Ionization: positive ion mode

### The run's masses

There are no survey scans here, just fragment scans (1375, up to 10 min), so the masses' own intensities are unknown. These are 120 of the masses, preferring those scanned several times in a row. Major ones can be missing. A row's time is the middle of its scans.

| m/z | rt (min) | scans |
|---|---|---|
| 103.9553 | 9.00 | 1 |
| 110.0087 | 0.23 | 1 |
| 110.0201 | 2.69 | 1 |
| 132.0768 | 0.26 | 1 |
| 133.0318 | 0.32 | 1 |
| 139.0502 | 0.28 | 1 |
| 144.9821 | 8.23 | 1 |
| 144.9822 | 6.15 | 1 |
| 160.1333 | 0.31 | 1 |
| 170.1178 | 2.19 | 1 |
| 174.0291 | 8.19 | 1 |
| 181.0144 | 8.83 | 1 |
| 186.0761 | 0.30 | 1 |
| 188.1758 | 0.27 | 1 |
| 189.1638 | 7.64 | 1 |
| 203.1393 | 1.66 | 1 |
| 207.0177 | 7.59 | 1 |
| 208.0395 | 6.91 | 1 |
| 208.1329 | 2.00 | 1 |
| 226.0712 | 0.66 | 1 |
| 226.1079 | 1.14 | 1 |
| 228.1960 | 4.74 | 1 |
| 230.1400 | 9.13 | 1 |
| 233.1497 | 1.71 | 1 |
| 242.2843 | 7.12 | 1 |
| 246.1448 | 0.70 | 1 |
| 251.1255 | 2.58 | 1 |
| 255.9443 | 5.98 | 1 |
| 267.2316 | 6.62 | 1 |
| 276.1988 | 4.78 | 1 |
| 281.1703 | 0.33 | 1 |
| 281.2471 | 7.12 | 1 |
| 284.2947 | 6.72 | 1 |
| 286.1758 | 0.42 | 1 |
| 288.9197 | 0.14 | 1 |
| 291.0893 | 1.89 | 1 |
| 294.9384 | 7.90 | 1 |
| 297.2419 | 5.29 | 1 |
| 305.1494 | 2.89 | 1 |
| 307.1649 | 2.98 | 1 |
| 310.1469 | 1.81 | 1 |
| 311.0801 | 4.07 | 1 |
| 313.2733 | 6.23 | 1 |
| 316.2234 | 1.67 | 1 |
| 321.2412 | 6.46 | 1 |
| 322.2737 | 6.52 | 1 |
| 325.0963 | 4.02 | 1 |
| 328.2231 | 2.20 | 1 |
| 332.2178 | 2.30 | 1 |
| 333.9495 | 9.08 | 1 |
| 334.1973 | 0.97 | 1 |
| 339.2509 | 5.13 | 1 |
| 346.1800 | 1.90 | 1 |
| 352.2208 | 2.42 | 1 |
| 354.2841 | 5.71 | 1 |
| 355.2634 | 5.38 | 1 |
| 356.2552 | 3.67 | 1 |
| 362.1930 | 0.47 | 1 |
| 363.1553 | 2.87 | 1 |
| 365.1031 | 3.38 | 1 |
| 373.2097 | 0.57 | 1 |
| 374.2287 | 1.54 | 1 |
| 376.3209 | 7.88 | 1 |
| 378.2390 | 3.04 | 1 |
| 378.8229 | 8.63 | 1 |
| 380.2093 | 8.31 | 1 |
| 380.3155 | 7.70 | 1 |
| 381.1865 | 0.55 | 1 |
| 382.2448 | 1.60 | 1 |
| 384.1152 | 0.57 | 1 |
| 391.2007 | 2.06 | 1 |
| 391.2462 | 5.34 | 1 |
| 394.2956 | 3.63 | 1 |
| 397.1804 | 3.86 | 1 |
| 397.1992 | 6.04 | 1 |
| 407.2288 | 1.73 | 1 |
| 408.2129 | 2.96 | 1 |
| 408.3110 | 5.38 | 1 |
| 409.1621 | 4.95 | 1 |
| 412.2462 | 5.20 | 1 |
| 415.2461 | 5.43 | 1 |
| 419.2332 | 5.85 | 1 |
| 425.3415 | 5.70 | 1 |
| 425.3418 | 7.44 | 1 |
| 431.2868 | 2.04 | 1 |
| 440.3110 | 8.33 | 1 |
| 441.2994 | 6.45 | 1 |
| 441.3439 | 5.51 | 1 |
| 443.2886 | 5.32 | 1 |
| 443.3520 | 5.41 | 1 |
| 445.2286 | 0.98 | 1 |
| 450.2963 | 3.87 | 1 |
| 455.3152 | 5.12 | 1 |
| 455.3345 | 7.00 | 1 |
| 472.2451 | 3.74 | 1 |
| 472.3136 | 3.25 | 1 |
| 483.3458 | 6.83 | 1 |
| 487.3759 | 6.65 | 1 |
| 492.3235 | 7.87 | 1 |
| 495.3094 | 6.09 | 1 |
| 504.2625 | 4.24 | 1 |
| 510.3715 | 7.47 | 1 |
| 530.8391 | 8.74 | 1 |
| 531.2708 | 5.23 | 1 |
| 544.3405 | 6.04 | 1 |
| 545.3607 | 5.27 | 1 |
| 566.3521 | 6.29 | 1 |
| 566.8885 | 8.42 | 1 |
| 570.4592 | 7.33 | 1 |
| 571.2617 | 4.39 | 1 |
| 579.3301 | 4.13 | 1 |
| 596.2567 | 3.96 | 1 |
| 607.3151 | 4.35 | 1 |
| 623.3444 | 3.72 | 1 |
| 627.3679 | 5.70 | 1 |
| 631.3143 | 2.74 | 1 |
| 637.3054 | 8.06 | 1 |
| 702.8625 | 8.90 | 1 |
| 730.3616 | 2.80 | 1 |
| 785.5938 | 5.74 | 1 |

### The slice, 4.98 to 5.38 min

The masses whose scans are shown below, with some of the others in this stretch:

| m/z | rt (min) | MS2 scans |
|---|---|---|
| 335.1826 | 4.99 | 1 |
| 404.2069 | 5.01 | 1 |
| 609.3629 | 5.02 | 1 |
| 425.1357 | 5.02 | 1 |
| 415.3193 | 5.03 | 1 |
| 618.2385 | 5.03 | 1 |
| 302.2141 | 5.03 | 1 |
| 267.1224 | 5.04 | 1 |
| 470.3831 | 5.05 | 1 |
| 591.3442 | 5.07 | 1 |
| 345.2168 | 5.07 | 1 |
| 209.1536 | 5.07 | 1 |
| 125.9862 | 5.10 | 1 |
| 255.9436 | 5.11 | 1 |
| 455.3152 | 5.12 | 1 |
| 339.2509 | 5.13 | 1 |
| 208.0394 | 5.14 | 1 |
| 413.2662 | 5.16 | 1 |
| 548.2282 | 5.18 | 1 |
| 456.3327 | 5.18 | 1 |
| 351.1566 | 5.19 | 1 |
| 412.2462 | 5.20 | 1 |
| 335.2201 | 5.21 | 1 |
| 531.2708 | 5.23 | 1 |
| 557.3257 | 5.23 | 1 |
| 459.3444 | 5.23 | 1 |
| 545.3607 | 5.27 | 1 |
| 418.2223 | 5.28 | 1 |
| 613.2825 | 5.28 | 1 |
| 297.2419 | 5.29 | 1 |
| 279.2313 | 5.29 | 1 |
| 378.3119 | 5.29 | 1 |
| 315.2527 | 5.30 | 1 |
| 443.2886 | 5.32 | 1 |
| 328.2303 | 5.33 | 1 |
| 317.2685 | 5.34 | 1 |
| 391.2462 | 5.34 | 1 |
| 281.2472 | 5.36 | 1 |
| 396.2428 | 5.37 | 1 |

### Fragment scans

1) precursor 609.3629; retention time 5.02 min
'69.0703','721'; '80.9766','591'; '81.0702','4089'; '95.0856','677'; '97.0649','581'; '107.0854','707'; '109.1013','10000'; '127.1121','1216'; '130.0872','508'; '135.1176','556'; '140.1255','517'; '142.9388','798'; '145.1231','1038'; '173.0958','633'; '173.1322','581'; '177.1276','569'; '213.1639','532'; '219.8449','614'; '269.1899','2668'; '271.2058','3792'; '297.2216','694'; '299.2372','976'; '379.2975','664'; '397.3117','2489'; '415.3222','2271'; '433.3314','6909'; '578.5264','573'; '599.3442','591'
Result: Ion formula C33H53O10+; adduct and structure open. Class: Steroids and steroid derivatives.
Fragment ions: 69.0703 C5H9+; 81.0702 C6H9+; 95.0856 C7H11+; 97.0649 C6H9O+; 107.0854 C8H11+; 109.1013 C8H13+; 127.1121 C8H15O+; 135.1176 C10H15+; 145.1231 C8H17O2+; 173.0958 C12H13O+; 173.1322 C13H17+; 177.1276 C12H17O+; 213.1639 C16H21+; 269.1899 C19H25O+; 271.2058 C19H27O+; 297.2216 C21H29O+; 299.2372 C21H31O+; 397.3117 C27H41O2+; 415.3222 C27H43O3+; 433.3314 C27H45O4+

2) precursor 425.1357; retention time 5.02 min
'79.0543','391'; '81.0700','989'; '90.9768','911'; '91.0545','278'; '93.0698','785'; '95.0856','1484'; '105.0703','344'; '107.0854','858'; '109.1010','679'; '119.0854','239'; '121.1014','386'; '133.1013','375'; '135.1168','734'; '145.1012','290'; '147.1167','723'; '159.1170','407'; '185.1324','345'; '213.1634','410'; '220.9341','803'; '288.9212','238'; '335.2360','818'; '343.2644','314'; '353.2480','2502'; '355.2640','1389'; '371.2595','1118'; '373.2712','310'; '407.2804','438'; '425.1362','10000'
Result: Likely formula C22H26O6 ([M+K]+, ion C22H26KO6+). This ion alone may not settle the call.
Fragment ions: 79.0543 C6H7+; 81.0700 C6H9+; 91.0545 C7H7+; 93.0698 C7H9+; 95.0856 C7H11+; 105.0703 C8H9+; 107.0854 C8H11+; 109.1010 C8H13+; 119.0854 C9H11+; 121.1014 C9H13+; 133.1013 C10H13+; 135.1168 C10H15+; 145.1012 C11H13+; 147.1167 C11H15+; 159.1170 C12H15+; 185.1324 C14H17+; 213.1634 C16H21+; 425.1362 C22H26KO6+ (precursor)

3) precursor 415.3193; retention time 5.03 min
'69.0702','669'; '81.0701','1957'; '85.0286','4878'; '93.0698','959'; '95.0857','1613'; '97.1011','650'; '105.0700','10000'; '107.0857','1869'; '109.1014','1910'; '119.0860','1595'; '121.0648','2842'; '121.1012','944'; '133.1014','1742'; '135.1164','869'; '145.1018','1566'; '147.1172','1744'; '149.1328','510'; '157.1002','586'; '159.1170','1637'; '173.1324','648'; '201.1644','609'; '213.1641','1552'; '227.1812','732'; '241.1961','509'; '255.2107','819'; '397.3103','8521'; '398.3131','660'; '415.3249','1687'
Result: Best ion formula, uncertain: C27H43O3+. A better scan would help confirm this.
Fragment ions: 69.0702 C5H9+; 81.0701 C6H9+; 85.0286 C4H5O2+; 93.0698 C7H9+; 95.0857 C7H11+; 97.1011 C7H13+; 105.0700 C8H9+; 107.0857 C8H11+; 109.1014 C8H13+; 119.0860 C9H11+; 121.0648 C8H9O+; 121.1012 C9H13+; 133.1014 C10H13+; 135.1164 C10H15+; 145.1018 C11H13+; 147.1172 C11H15+; 149.1328 C11H17+; 159.1170 C12H15+; 173.1324 C13H17+; 201.1644 C15H21+; 213.1641 C16H21+; 241.1961 C18H25+; 255.2107 C19H27+; 397.3103 C27H41O2+; 415.3249 C27H43O3+ (precursor)

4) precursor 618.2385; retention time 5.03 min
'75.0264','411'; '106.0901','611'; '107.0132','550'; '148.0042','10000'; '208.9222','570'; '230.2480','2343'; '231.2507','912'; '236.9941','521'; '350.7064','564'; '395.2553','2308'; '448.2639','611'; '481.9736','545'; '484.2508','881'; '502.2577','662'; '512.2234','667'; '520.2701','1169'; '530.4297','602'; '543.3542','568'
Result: Tentatively 3-Sulfocholyltaurine, CC(CCC(=O)NCCS(=O)(=O)O)C1CCC2C3C(O)CC4CC(OS(=O)(=O)O)CCC4(C)C3CC(O)C12C or a related isomer (C26H45NO10S2, [M+Na]+). Class: Steroids and steroid derivatives.
Possible structures for C26H45NO10S2 [M+Na]+ (probability): 0.13 3-Sulfocholyltaurine, CC(CCC(=O)NCCS(=O)(=O)O)C1CCC2C3C(O)CC4CC(OS(=O)(=O)O)CCC4(C)C3CC(O)C12C; 0.09 CC(CCC(=O)NCCS(=O)(=O)O)C1CCC2C3C(OS(=O)(=O)O)CC4CC(O)CCC4(C)C3CC(O)C12C; 0.07 CC(CCC(=O)NCCS(=O)(=O)O)C1CCC2C3C(OS(=O)(=O)O)C(O)C4CC(O)CCC4(C)C3CCC12C; 0.71 none of these
Fragment ions: 75.0264 C3H7S+; 148.0042 C2H7NNaO3S+; 208.9222 C4HO6S2+; 230.2480 C14H32NO+; 520.2701 C26H43NNaO6S+

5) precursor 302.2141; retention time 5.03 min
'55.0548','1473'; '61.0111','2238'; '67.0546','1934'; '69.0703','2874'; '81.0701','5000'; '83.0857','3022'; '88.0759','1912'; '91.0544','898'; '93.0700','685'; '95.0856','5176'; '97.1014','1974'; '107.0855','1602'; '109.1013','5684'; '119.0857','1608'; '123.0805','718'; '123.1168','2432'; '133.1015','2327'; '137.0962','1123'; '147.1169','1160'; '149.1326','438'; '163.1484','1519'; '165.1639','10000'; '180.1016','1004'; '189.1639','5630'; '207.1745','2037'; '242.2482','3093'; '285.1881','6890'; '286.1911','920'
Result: Best ion formula, uncertain: C16H32NO2S+.
Fragment ions: 55.0548 C4H7+; 61.0111 C2H5S+; 67.0546 C5H7+; 69.0703 C5H9+; 81.0701 C6H9+; 83.0857 C6H11+; 88.0759 C4H10NO+; 91.0544 C7H7+; 93.0700 C7H9+; 95.0856 C7H11+; 97.1014 C7H13+; 107.0855 C8H11+; 109.1013 C8H13+; 119.0857 C9H11+; 123.0805 C8H11O+; 123.1168 C9H15+; 133.1015 C10H13+; 137.0962 C9H13O+; 147.1169 C11H15+; 149.1326 C11H17+; 163.1484 C12H19+; 165.1639 C12H21+; 189.1639 C14H21+; 207.1745 C14H23O+; 242.2482 C15H32NO+; 285.1881 C16H29O2S+

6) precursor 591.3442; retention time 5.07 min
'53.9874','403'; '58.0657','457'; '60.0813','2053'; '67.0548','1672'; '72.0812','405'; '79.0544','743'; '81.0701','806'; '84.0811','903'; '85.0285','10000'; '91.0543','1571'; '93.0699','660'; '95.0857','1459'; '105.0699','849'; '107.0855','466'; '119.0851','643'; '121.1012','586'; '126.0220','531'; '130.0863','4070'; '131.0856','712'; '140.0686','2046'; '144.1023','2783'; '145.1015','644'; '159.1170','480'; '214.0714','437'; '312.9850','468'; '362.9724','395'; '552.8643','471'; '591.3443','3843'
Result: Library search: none. No formula scored well. Fragments with one fitting formula: 145.1015 C11H13+, 144.1023 C7H14NO2+, 131.0856 C10H11+, 130.0863 C6H12NO2+, 121.1012 C9H13+, 119.0851 C9H11+, 105.0699 C8H9+, 95.0857 C7H11+, 93.0699 C7H9+, 91.0543 C7H7+, 85.0285 C4H5O2+, 84.0811 C5H10N+, 81.0701 C6H9+, 79.0544 C6H7+, 67.0548 C5H7+, 60.0813 C3H10N+. Often a marker: 91.0543 (benzyl or tropylium), 85.0285 (the acylcarnitine marker); isomers are possible.

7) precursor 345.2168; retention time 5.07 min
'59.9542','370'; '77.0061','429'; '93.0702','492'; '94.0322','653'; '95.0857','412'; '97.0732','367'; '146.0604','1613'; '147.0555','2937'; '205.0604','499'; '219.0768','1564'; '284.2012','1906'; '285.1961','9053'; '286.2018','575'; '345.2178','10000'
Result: Likely formula C20H28N2O3 ([M+H]+, ion C20H29N2O3+). A better scan would help confirm this.
Fragment ions: 93.0702 C7H9+; 95.0857 C7H11+; 146.0604 C9H8NO+; 147.0555 C8H7N2O+; 205.0604 C10H9N2O3+; 219.0768 C11H11N2O3+; 284.2012 C19H26NO+; 285.1961 C18H25N2O+; 345.2178 C20H29N2O3+ (precursor)

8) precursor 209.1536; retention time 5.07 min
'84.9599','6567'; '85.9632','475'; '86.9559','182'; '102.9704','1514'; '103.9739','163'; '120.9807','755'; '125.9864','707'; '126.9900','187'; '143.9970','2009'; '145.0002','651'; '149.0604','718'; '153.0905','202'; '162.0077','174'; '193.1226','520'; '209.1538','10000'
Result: Ion formula C13H21O2+; adduct and structure open. This ion alone may not settle the call. Much of the strong signal is not assigned to this ion.

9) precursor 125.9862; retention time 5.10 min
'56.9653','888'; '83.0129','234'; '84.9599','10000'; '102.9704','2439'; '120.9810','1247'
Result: Reads as calcium adduct ion (CaC3H4NO2+).

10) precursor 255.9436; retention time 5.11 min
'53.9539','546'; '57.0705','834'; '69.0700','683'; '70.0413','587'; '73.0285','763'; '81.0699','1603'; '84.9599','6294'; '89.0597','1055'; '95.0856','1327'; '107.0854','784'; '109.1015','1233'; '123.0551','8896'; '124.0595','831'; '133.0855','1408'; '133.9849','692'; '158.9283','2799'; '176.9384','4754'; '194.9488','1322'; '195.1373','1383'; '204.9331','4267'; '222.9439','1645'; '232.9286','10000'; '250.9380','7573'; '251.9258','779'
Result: Likely inorganic or metal-containing ion.

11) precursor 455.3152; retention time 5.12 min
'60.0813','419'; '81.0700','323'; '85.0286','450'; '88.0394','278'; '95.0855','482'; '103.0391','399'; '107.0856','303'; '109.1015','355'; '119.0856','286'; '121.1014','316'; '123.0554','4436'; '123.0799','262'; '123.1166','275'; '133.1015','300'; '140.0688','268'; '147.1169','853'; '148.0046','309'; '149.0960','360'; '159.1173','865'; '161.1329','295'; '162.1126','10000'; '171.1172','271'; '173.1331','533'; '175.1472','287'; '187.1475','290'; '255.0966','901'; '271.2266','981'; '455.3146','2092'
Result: Ion formula C29H43O4+; adduct and structure open. A better scan would help confirm this. Much of the strong signal is not assigned to this ion.

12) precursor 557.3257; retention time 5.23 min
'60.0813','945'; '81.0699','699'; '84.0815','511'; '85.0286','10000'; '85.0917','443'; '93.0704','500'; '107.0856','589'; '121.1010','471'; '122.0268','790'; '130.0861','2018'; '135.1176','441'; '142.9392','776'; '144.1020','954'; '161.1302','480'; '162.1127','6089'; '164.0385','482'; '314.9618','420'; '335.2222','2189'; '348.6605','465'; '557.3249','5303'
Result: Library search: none. Tentative formulas, best first: C28H49N2O7S+ 0.11. Fragments with one fitting formula: 162.1127 C7H16NO3+, 144.1020 C7H14NO2+, 107.0856 C8H11+, 93.0704 C7H9+, 85.0286 C4H5O2+, 84.0815 C5H10N+, 81.0699 C6H9+, 60.0813 C3H10N+. Often a marker: 85.0286 (the acylcarnitine marker); isomers are possible.

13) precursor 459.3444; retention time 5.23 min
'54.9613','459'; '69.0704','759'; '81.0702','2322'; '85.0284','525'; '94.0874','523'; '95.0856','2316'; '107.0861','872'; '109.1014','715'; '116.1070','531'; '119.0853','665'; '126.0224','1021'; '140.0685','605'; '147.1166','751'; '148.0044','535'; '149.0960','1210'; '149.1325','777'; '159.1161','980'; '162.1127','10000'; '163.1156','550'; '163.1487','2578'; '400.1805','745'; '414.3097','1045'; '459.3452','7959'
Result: Best ion formula, uncertain: C29H47O4+. A better scan would help confirm this.

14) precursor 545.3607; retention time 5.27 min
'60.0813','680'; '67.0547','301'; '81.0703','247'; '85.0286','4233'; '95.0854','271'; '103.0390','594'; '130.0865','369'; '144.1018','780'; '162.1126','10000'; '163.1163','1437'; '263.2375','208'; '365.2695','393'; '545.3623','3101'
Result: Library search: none. No formula scored well. Fragments with one fitting formula: 162.1126 C7H16NO3+, 103.0390 C4H7O3+, 85.0286 C4H5O2+, 60.0813 C3H10N+. Often a marker: 85.0286 (the acylcarnitine marker); isomers are possible.

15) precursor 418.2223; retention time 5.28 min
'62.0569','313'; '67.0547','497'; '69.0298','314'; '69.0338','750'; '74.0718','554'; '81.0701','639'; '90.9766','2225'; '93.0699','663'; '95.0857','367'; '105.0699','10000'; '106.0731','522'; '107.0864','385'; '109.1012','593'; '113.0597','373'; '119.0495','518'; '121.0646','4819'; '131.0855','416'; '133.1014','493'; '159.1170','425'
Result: Best ion formula, uncertain: C23H32NO6+.
Possible structures for C23H28O6 [M+NH4]+ (probability): 0.08 Cc1ccc(C2OC(C(O)CO)C3OC(c4ccc(C)cc4)OC(C)C3O2)cc1 (in silico); 0.04 Cc1ccc(C2COC3COC(c4ccc(C)cc4)OC3C(C(O)CO)O2)cc1; 0.04 Cc1ccc(C2OC3COC(c4ccc(C)c(C)c4)OC3C(C(O)CO)O2)cc1; 0.84 none of these
Fragment ions: 67.0547 C5H7+; 69.0338 C4H5O+; 81.0701 C6H9+; 93.0699 C7H9+; 105.0699 C8H9+; 109.1012 C8H13+; 119.0495 C8H7O+; 121.0646 C8H9O+; 131.0855 C10H11+; 133.1014 C10H13+; 159.1170 C12H15+

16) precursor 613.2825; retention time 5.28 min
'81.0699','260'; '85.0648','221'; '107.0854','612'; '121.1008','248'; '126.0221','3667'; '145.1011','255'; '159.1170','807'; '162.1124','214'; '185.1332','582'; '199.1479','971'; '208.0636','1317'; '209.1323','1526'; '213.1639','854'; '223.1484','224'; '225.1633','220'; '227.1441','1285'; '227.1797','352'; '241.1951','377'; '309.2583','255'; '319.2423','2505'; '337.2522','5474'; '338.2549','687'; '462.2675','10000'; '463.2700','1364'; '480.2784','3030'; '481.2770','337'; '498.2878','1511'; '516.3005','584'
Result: Ion formula C26H49N2O10S2+; adduct and structure open. Class: Steroids and steroid derivatives.
Fragment ions: 107.0854 C8H11+; 126.0221 C2H8NO3S+; 159.1170 C12H15+; 185.1332 C14H17+; 199.1479 C15H19+; 208.0636 C7H14NO4S+; 213.1639 C16H21+; 227.1441 C16H19O+; 516.3005 C26H46NO7S+

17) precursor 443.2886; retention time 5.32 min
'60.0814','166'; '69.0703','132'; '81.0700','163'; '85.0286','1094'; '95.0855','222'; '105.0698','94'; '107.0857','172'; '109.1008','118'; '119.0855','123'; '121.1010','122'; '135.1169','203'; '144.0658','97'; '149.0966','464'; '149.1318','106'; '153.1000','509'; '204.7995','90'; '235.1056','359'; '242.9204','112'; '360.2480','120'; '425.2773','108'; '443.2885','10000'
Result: Best ion formula, uncertain: C24H40N2NaO4+. This ion alone may not settle the call.
Fragment ions: 60.0814 C3H10N+; 69.0703 C5H9+; 81.0700 C6H9+; 85.0286 C4H5O2+; 95.0855 C7H11+; 105.0698 C8H9+; 107.0857 C8H11+; 109.1008 C8H13+; 119.0855 C9H11+; 121.1010 C9H13+; 135.1169 C10H15+; 144.0658 C6H10NO3+; 149.0966 C10H13O+; 149.1318 C11H17+; 153.1000 C6H14N2NaO+; 235.1056 C10H16N2NaO3+; 425.2773 C24H38N2NaO3+; 443.2885 C24H40N2NaO4+ (precursor)

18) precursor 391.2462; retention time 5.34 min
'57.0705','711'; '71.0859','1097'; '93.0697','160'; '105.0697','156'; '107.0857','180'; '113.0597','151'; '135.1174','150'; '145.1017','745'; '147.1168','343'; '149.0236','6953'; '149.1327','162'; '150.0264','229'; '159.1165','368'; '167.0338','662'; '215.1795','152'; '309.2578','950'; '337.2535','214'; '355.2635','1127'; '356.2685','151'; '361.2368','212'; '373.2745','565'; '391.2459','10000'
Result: Likely formula C21H36O5 ([M+Na]+, ion C21H36NaO5+).
Fragment ions: 57.0705 C4H9+; 71.0859 C5H11+; 145.1017 C11H13+; 147.1168 C11H15+; 149.0236 C8H5O3+; 159.1165 C12H15+; 167.0338 C8H7O4+; 391.2459 C21H36NaO5+ (precursor)

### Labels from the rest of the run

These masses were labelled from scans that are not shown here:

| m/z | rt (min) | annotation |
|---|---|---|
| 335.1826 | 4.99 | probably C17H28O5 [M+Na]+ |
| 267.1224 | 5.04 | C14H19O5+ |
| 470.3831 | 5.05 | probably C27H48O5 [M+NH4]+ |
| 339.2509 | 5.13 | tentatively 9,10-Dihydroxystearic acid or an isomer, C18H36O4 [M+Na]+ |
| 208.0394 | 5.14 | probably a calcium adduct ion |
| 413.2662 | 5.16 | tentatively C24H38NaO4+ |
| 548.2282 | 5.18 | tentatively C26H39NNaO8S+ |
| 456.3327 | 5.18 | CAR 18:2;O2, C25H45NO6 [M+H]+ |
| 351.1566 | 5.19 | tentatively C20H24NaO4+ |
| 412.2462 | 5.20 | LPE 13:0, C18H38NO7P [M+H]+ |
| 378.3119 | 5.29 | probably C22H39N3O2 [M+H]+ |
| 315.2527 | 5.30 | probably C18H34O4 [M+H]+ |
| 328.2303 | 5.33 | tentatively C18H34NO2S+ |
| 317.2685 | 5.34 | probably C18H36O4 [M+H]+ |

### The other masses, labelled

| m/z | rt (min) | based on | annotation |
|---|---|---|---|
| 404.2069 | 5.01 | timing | probably [M+NH4]+ of the molecule that gives 425.1357 (C22H26O6) |
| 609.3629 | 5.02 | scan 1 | C33H53O10+ |
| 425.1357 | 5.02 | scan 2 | probably C22H26O6 [M+K]+ |
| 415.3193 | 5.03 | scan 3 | tentatively C27H43O3+ |
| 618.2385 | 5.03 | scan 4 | tentatively 3-Sulfocholyltaurine or an isomer, C26H45NO10S2 [M+Na]+ |
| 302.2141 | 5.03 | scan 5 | tentatively C16H32NO2S+ |
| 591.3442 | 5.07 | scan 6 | unknown |
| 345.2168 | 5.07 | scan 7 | probably C20H28N2O3 [M+H]+ |
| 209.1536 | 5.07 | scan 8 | probably C13H21O2+ (the spectrum may be mixed) |
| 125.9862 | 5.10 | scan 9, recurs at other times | probably a calcium adduct ion (perhaps background, or a peak's tail) |
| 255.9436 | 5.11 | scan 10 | probably an inorganic or metal-containing ion |
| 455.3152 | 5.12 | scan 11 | probably C29H43O4+ (the spectrum may be mixed) |
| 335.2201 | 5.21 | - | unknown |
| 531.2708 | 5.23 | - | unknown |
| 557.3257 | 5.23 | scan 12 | unknown |
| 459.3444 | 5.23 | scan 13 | tentatively C29H47O4+ |
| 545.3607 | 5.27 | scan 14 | unknown |
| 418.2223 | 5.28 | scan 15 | tentatively C23H32NO6+ |
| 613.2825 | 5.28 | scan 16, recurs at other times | C26H49N2O10S2+ (perhaps background, or a peak's tail) |
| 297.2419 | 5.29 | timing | probably [M+H-H2O]+ of the molecule that gives 315.2527 (C18H34O4) |
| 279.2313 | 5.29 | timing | probably [M+H-2H2O]+ of the molecule that gives 315.2527 (C18H34O4) |
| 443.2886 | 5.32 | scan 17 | tentatively C24H40N2NaO4+ |
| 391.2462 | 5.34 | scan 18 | probably C21H36O5 [M+Na]+ |
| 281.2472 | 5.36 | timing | probably [M+H-2H2O]+ of the molecule that gives 317.2685 (C18H36O4) |
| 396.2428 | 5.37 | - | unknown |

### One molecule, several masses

- At 5.02 min, 2 masses probably come from one molecule, C22H26O6: 425.1357 [M+K]+ and 404.2069 [M+NH4]+.
- At 5.30 min, 3 masses probably come from one molecule, C18H34O4: 315.2527 [M+H]+, 297.2419 [M+H-H2O]+ and 279.2313 [M+H-2H2O]+.
- At 5.34 min, 2 masses probably come from one molecule, C18H36O4: 317.2685 [M+H]+ and 281.2472 [M+H-2H2O]+.